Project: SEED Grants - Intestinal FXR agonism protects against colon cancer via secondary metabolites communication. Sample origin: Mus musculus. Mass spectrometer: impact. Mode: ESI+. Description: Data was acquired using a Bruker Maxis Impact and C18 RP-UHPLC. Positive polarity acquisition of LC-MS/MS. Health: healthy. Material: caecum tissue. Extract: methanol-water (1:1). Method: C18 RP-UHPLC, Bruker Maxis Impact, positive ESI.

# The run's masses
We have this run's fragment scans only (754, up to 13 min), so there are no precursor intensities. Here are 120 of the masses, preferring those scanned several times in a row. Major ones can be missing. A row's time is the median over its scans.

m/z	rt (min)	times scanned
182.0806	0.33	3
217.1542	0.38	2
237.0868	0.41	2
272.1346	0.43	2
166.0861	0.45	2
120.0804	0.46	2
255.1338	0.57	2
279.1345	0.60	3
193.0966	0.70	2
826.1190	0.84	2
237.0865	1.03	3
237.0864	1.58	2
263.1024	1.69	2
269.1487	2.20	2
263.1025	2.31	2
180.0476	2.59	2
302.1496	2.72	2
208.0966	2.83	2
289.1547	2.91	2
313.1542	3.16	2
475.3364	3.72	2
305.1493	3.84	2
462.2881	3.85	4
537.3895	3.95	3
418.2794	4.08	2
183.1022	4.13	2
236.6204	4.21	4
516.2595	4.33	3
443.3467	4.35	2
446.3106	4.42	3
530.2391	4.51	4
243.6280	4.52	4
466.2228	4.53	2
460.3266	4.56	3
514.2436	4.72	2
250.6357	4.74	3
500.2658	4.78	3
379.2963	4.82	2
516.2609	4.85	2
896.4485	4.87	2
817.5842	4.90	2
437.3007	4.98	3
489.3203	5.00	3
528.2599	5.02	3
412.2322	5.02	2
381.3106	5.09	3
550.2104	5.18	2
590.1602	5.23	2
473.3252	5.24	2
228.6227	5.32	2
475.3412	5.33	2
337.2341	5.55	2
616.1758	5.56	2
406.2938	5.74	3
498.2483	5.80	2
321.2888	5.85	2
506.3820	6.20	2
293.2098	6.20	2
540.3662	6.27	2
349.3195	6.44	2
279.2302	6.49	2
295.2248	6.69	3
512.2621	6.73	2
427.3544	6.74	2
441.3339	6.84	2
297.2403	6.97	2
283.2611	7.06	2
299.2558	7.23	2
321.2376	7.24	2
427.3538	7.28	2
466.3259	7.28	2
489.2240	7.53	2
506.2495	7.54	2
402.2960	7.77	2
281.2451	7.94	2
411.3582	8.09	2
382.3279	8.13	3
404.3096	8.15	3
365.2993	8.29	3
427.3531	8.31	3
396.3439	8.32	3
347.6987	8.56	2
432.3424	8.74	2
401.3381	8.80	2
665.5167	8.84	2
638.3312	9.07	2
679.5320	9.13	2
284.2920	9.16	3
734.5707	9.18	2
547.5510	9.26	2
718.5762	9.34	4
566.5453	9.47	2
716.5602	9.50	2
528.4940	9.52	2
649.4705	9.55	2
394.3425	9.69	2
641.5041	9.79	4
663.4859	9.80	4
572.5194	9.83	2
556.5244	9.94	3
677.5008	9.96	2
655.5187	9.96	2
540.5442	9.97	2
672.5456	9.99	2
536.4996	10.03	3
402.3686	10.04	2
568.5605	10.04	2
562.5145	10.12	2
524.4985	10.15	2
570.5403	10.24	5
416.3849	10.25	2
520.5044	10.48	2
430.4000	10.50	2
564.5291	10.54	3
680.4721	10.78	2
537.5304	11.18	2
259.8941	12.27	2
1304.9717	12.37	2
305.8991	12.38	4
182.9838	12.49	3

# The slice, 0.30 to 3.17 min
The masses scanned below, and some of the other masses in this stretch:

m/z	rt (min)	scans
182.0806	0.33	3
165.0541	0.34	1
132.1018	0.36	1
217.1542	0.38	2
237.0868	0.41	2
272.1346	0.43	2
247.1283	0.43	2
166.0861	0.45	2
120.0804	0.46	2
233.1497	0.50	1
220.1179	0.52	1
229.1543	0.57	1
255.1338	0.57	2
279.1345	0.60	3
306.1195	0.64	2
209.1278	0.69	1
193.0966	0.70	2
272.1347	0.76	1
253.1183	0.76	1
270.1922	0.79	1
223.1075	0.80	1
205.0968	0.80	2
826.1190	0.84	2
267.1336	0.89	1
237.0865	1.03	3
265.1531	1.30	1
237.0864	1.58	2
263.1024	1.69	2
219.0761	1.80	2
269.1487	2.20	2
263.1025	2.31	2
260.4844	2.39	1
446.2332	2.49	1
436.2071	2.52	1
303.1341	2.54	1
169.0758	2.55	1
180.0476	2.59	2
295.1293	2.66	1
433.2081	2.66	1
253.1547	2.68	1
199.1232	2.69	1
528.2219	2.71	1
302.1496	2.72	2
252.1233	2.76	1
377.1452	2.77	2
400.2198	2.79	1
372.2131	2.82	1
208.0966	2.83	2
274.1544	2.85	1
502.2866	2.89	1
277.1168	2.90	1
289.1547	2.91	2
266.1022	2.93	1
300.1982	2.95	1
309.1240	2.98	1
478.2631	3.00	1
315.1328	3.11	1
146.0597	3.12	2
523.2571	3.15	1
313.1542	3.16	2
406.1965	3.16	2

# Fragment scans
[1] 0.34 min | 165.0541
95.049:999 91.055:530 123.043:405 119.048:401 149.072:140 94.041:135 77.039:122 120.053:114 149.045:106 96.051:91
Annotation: Ion formula C9H9O3+; adduct and structure open. (p = 1.00).
Fragment ions: m/z 123.043 C7H7O2+; m/z 119.048 C8H7O+; m/z 95.049 C6H7O+; m/z 91.055 C7H7+; m/z 77.039 C6H5+

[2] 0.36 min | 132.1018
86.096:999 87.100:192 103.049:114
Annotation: Likely formula C6H13NO2 ([M+H]+, ion C6H14NO2+). (p = 0.99).
Ranked candidates for C6H13NO2 [M+H]+: 0.29 Leucine, CC(C)CC(N)C(=O)O; 0.71 other
Fragment ions: m/z 86.096 C5H12N+

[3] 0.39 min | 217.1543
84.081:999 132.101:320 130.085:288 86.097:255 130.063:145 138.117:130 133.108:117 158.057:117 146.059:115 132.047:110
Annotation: Likely formula C10H20N2O3 ([M+H]+, ion C10H21N2O3+). (p = 0.76).
Ranked candidates for C10H20N2O3 [M+H]+: 0.16 Lys-C4:0, CCCC(=O)NC(CCCCN)C(=O)O; 0.84 other
Fragment ions: m/z 132.101 C6H14NO2+; m/z 130.085 C6H12NO2+; m/z 86.097 C5H12N+; m/z 84.081 C5H10N+

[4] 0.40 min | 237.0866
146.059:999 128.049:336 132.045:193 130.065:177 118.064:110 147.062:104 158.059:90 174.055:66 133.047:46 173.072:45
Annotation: Likely formula C11H12N2O4 ([M+H]+, ion C11H13N2O4+). (p = 0.96).
Ranked candidates for C11H12N2O4 [M+H]+: 0.31 3-(3-hydroxy-2-oxo-2,3-dihydro-1H-indol-3-yl)-alanine, NC(CC1(O)C(=O)Nc2ccccc21)C(=O)O; 0.11 O=C(O)C1CC2c3ccccc3N(O)C2(O)N1; 0.04 2-amino-3-(3,4-dihydroxyindol-3-yl)propanoic acid, NC(CC1(O)C=Nc2cccc(O)c21)C(=O)O; 0.54 other
Fragment ions: m/z 174.055 C10H8NO2+; m/z 173.072 C10H9N2O+; m/z 158.059 C10H8NO+; m/z 146.059 C9H8NO+; m/z 132.045 C8H6NO+; m/z 130.065 C9H8N+; m/z 128.049 C9H6N+; m/z 118.064 C8H8N+

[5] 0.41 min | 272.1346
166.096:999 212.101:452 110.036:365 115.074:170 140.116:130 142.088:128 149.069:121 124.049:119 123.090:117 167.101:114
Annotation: Tentative composition C10H18N5O4+. (p = 0.69).
Fragment ions: m/z 212.101 C9H14N3O3+; m/z 166.096 C8H12N3O+; m/z 149.069 C8H9N2O+; m/z 140.116 C7H14N3+; m/z 124.049 C5H6N3O+; m/z 123.090 C7H11N2+

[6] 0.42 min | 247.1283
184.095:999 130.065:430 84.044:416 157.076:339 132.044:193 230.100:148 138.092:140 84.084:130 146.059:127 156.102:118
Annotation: Tentative composition C10H19N2O5+. (p = 0.56).
Ranked candidates for C10H18N2O5 [M+H]+: 0.40 gamma-glutamylvaline, CC(C)C(NC(=O)CCC(N)C(=O)O)C(=O)O; 0.60 other
Fragment ions: m/z 230.100 C10H16NO5+; m/z 184.095 C9H14NO3+; m/z 157.076 C10H9N2+; m/z 156.102 C8H14NO2+; m/z 146.059 C9H8NO+; m/z 138.092 C8H12NO+; m/z 132.044 C8H6NO+; m/z 130.065 C9H8N+; m/z 84.044 C4H6NO+

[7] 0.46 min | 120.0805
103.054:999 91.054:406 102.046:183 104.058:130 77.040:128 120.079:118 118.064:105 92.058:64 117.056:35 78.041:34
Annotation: Ion formula C8H10N+; adduct and structure open. (p = 1.00).
Fragment ions: m/z 120.079 C8H10N+ (precursor); m/z 103.054 C8H7+; m/z 91.054 C7H7+; m/z 77.040 C6H5+

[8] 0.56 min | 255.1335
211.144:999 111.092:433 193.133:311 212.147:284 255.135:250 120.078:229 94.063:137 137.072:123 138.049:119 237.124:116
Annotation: Tentative composition C12H19N2O4+. (p = 0.52).
Fragment ions: m/z 255.135 C12H19N2O4+ (precursor); m/z 237.124 C12H17N2O3+; m/z 211.144 C11H19N2O2+; m/z 193.133 C11H17N2O+; m/z 137.072 C7H9N2O+; m/z 111.092 C6H11N2+; m/z 94.063 C6H8N+

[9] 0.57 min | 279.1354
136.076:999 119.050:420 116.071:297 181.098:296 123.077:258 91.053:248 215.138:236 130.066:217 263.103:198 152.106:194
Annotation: Likely formula C14H18N2O4 ([M+H]+, ion C14H19N2O4+). A better scan would help confirm this. (p = 0.77).
Fragment ions: m/z 263.103 C13H15N2O4+; m/z 181.098 C9H13N2O2+; m/z 152.106 C9H14NO+; m/z 136.076 C8H10NO+; m/z 130.066 C9H8N+; m/z 123.077 C3H11N2O3+; m/z 119.050 C8H7O+; m/z 116.071 C5H10NO2+; m/z 91.053 C7H7+

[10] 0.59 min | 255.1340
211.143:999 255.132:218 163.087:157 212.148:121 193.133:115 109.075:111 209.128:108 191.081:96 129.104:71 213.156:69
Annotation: Neutral losses: CO2 to 211.143, CH2O2 to 209.128. Tentative formulas, best first: C12H19N2O4+ 0.38; C10H24O5P+ 0.18.

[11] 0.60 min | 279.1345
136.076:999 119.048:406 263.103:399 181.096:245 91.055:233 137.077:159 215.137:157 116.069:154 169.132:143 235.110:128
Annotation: Likely formula C14H18N2O4 ([M+H]+, ion C14H19N2O4+). A better scan would help confirm this. (p = 0.85).
Fragment ions: m/z 263.103 C13H15N2O4+; m/z 181.096 C9H13N2O2+; m/z 136.076 C8H10NO+; m/z 119.048 C8H7O+; m/z 116.069 C5H10NO2+; m/z 91.055 C7H7+

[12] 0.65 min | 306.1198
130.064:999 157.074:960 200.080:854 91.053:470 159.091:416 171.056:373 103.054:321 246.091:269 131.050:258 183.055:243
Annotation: Not annotated.

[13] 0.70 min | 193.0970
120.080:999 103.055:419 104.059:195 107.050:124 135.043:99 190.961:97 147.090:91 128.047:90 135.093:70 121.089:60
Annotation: Likely formula C10H12N2O2 ([M+H]+, ion C10H13N2O2+). (p = 0.82).
Ranked candidates for C10H12N2O2 [M+H]+: 0.25 2-(aminomethylideneamino)-3-phenylpropanoic acid, NC=NC(Cc1ccccc1)C(=O)O; 0.03 2-amino-N-formyl-3-phenylpropanamide, NC(Cc1ccccc1)C(=O)NC=O; 0.72 other
Fragment ions: m/z 147.090 C9H11N2+; m/z 135.093 C8H11N2+; m/z 135.043 C8H7O2+; m/z 128.047 C9H6N+; m/z 120.080 C8H10N+; m/z 107.050 C7H7O+; m/z 103.055 C8H7+

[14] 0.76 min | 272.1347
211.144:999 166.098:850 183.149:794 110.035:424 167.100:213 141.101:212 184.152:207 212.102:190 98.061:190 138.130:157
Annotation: By mass alone: 98.061 C5H8NO+.

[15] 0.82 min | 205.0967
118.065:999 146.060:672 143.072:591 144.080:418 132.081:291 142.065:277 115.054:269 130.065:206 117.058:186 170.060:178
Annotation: Level 2: Tryptophan | C11H12N2O2 | [M+H]+ | NC(Cc1c[nH]c2ccccc12)C(=O)O.
Fragment ions: m/z 170.060 C11H8NO+; m/z 146.060 C9H8NO+; m/z 144.080 C10H10N+; m/z 142.065 C10H8N+; m/z 132.081 C9H10N+ from *Cc1c[nH]c2ccccc12; m/z 130.065 C9H8N+ indolylmethyl (quinolinium); m/z 118.065 C8H8N+ from *c1c[nH]c2ccccc12; m/z 115.054 C9H7+

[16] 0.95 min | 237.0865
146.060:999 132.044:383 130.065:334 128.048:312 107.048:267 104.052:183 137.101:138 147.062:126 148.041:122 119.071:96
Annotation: Likely formula C11H12N2O4 ([M+H]+, ion C11H13N2O4+). (p = 0.84).
Ranked candidates for C11H12N2O4 [M+H]+: 0.28 Formylkynurenine, NC(CC(=O)c1ccccc1NC=O)C(=O)O; 0.05 3-(3-hydroxy-2-oxo-2,3-dihydro-1H-indol-3-yl)-alanine, NC(CC1(O)C(=O)Nc2ccccc21)C(=O)O; 0.67 other
Fragment ions: m/z 146.060 C9H8NO+; m/z 132.044 C8H6NO+; m/z 130.065 C9H8N+; m/z 128.048 C9H6N+; m/z 107.048 C7H7O+

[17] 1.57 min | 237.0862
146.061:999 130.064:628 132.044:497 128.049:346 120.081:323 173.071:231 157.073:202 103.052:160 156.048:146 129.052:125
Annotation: Likely formula C11H12N2O4 ([M+H]+, ion C11H13N2O4+). (p = 0.78).
Ranked candidates for C11H12N2O4 [M+H]+: 0.23 3-(3-hydroxy-2-oxo-2,3-dihydro-1H-indol-3-yl)-alanine, NC(CC1(O)C(=O)Nc2ccccc21)C(=O)O; 0.05 1-hydroperoxy-tryptophan, NC(Cc1cn(OO)c2ccccc12)C(=O)O; 0.72 other
Fragment ions: m/z 173.071 C10H9N2O+; m/z 146.061 C9H8NO+; m/z 132.044 C8H6NO+; m/z 130.064 C9H8N+; m/z 128.049 C9H6N+; m/z 120.081 C8H10N+; m/z 103.052 C8H7+

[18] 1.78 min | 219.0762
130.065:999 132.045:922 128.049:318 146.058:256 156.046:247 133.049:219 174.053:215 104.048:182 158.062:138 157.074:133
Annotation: Likely formula C11H10N2O3 ([M+H]+, ion C11H11N2O3+). (p = 0.89).
Fragment ions: m/z 174.053 C10H8NO2+; m/z 157.074 C10H9N2+; m/z 146.058 C9H8NO+; m/z 132.045 C8H6NO+; m/z 130.065 C9H8N+; m/z 128.049 C9H6N+; m/z 104.048 C7H6N+

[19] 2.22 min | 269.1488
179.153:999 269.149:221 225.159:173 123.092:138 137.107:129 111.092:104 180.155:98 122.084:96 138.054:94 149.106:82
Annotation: Neutral losses: CO2 to 225.159, C5H8O4 to 137.107, C6H10O4 to 123.092. By mass alone: 123.092 C7H11N2+, 111.092 C6H11N2+. Tentative formulas, best first: C13H21N2O4+ 0.16.

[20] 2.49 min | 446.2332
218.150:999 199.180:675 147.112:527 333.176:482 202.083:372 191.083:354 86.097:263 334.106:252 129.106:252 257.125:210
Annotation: By mass alone: 86.097 C5H12N+.

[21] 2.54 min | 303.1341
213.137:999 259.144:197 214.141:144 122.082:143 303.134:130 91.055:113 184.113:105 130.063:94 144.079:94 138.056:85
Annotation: Tentative composition C16H19N2O4+. A better scan would help confirm this. (p = 0.57).
Fragment ions: m/z 303.134 C16H19N2O4+ (precursor); m/z 259.144 C15H19N2O2+; m/z 213.137 C14H17N2+; m/z 184.113 C13H14N+; m/z 144.079 C10H10N+; m/z 138.056 C7H8NO2+; m/z 130.063 C9H8N+; m/z 122.082 C4H12NO3+; m/z 91.055 C7H7+

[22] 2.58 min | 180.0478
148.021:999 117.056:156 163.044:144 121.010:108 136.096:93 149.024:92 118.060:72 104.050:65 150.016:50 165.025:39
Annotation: Likely formula C9H9NOS ([M+H]+, ion C9H10NOS+). (p = 0.97).
Ranked candidates for C9H9NOS [M+H]+: 0.16 3-methylsulfinyl-1H-indole, CS(=O)c1c[nH]c2ccccc12; 0.84 other
Fragment ions: m/z 148.021 C8H6NS+; m/z 121.010 C7H5S+; m/z 104.050 C7H6N+

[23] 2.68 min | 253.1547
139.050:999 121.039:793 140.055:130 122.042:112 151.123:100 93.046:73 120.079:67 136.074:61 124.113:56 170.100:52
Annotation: Likely formula C13H20N2O3 ([M+H]+, ion C13H21N2O3+). (p = 0.95).
Ranked candidates for C13H20N2O3 [M+H]+: 0.20 O=C(C=Cc1cnc[nH]1)OCCCCCCCO (in silico); 0.80 other
Fragment ions: m/z 151.123 C9H15N2+; m/z 139.050 C6H7N2O2+; m/z 136.074 C8H10NO+; m/z 124.113 C8H14N+; m/z 121.039 C6H5N2O+; m/z 120.079 C8H10N+

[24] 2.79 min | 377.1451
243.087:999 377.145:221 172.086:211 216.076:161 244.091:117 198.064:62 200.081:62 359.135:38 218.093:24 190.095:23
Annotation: [M+H]+ of Riboflavin (C17H20N4O6); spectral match. Cc1cc2nc3c(=O)[nH]c(=O)nc-3n(CC(O)C(O)C(O)CO)c2cc1C.
Fragment ions: m/z 377.145 C17H21N4O6+ (precursor); m/z 216.076 C11H10N3O2+; m/z 200.081 C11H10N3O+; m/z 198.064 C11H8N3O+; m/z 190.095 C10H12N3O+; m/z 172.086 C10H10N3+

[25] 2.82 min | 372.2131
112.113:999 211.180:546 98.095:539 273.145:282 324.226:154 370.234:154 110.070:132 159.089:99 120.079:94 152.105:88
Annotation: By mass alone: 112.113 C7H14N+, 98.095 C6H12N+.

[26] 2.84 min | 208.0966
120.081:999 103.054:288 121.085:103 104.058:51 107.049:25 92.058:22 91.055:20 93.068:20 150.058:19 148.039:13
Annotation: [M+H]+, C11H13NO3, c1cccc(CC(NC(C)=O)C(=O)O)c1, N-acetylphenylalanine [level 2].
Fragment ions: m/z 120.081 C8H10N+ phenylalanine immonium; m/z 107.049 C7H7O+; m/z 103.054 C8H7+; m/z 93.068 C7H9+ from *Cc1ccccc1; m/z 91.055 C7H7+ benzyl/tropylium

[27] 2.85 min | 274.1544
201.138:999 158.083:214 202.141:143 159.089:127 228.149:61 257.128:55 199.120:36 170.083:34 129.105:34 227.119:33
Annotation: Tentative formulas, best first: C15H20N3O2+ 0.82. If right, neutral C15H19N3O2, [M+H]+. Assuming C15H20N3O2+: assigned ions: 257.128 C15H17N2O2+, 228.149 C14H18N3+, 201.138 C13H17N2+.

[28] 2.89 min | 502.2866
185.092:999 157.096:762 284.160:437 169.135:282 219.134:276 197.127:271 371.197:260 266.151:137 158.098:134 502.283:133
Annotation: By mass alone: 169.135 C9H17N2O+.

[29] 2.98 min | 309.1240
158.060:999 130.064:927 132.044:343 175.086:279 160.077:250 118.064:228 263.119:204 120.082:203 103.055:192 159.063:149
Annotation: Ion formula C18H17N2O3+; adduct and structure open. (p = 0.99).
Fragment ions: m/z 263.119 C17H15N2O+; m/z 175.086 C10H11N2O+; m/z 158.060 C10H8NO+; m/z 132.044 C8H6NO+; m/z 130.064 C9H8N+; m/z 120.082 C8H10N+; m/z 118.064 C8H8N+; m/z 103.055 C8H7+

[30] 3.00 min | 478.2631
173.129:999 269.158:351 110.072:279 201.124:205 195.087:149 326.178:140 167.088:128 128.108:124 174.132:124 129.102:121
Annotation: Unknown.

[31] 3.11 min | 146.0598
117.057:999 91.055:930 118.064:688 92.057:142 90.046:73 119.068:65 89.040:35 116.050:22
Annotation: Ion formula C9H8NO+; adduct and structure open. (p = 1.00).
Fragment ions: m/z 118.064 C8H8N+; m/z 91.055 C7H7+

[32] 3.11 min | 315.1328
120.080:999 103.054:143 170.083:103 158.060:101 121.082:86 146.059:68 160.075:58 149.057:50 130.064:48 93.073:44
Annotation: Tentative composition C17H19N2O4+. (p = 0.56). Likely class: Carboxylic acids and derivatives.
Ranked candidates for C17H18N2O4 [M+H]+: 0.15 2-[(3-methoxyphenyl)carbamoylamino]-3-phenylpropanoic acid, COc1cccc(NC(=O)NC(Cc2ccccc2)C(=O)O)c1; 0.04 2-[(4-methoxyphenyl)carbamoylamino]-3-phenylpropanoic acid, COc1ccc(NC(=O)NC(Cc2ccccc2)C(=O)O)cc1; 0.81 other
Fragment ions: m/z 160.075 C10H10NO+; m/z 158.060 C10H8NO+; m/z 149.057 C4H9N2O4+; m/z 146.059 C9H8NO+; m/z 130.064 C9H8N+; m/z 120.080 C8H10N+; m/z 103.054 C8H7+

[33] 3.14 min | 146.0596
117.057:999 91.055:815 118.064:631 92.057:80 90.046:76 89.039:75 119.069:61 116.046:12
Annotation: Ion formula C9H8NO+; adduct and structure open. (p = 1.00).
Fragment ions: m/z 118.064 C8H8N+; m/z 91.055 C7H7+; m/z 89.039 C7H5+

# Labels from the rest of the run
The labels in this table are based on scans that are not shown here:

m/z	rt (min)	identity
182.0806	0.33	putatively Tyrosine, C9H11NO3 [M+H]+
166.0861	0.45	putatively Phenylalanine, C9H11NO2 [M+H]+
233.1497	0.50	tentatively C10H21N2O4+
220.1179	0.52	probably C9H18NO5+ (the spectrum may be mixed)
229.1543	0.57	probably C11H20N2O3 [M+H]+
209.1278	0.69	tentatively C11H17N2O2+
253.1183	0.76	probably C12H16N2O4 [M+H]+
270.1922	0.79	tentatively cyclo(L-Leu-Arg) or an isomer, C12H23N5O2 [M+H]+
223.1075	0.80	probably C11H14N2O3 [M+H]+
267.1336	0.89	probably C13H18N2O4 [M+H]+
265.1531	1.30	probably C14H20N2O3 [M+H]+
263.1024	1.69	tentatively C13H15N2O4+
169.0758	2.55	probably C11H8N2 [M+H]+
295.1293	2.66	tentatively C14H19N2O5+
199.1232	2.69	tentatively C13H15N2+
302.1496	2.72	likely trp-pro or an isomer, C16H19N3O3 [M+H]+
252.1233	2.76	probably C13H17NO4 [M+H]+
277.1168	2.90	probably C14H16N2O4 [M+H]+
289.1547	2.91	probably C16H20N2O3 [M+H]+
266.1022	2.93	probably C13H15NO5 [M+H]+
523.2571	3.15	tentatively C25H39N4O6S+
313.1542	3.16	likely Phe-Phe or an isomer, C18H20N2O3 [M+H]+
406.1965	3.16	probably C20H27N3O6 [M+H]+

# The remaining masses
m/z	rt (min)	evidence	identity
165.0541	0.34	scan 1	C9H9O3+
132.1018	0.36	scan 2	probably C6H13NO2 [M+H]+
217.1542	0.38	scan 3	probably C10H20N2O3 [M+H]+
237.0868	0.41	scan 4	probably C11H12N2O4 [M+H]+
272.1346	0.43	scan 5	tentatively C10H18N5O4+
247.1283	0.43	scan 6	tentatively C10H19N2O5+
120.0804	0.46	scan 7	C8H10N+
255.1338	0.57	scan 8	tentatively C12H19N2O4+
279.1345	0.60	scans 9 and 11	probably C14H18N2O4 [M+H]+
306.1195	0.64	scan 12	unknown
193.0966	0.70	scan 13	probably C10H12N2O2 [M+H]+
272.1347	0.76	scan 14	unknown
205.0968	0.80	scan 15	putatively Tryptophan, C11H12N2O2 [M+H]+
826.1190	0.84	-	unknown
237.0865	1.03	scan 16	probably C11H12N2O4 [M+H]+
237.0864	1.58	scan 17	probably C11H12N2O4 [M+H]+
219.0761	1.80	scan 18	probably C11H10N2O3 [M+H]+
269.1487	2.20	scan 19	unknown
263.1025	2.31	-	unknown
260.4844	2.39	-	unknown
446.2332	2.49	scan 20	unknown
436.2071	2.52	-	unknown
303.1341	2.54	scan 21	tentatively C16H19N2O4+
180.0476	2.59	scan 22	probably C9H9NOS [M+H]+
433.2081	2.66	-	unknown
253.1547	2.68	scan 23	probably C13H20N2O3 [M+H]+
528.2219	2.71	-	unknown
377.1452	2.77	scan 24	putatively Riboflavin, C17H20N4O6 [M+H]+
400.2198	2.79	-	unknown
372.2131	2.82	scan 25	unknown
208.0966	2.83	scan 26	putatively N-acetylphenylalanine, C11H13NO3 [M+H]+
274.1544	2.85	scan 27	unknown
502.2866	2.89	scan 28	unknown
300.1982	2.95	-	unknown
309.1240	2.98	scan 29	C18H17N2O3+
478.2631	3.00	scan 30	unknown
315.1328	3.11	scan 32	tentatively C17H19N2O4+
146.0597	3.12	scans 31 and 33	C9H8NO+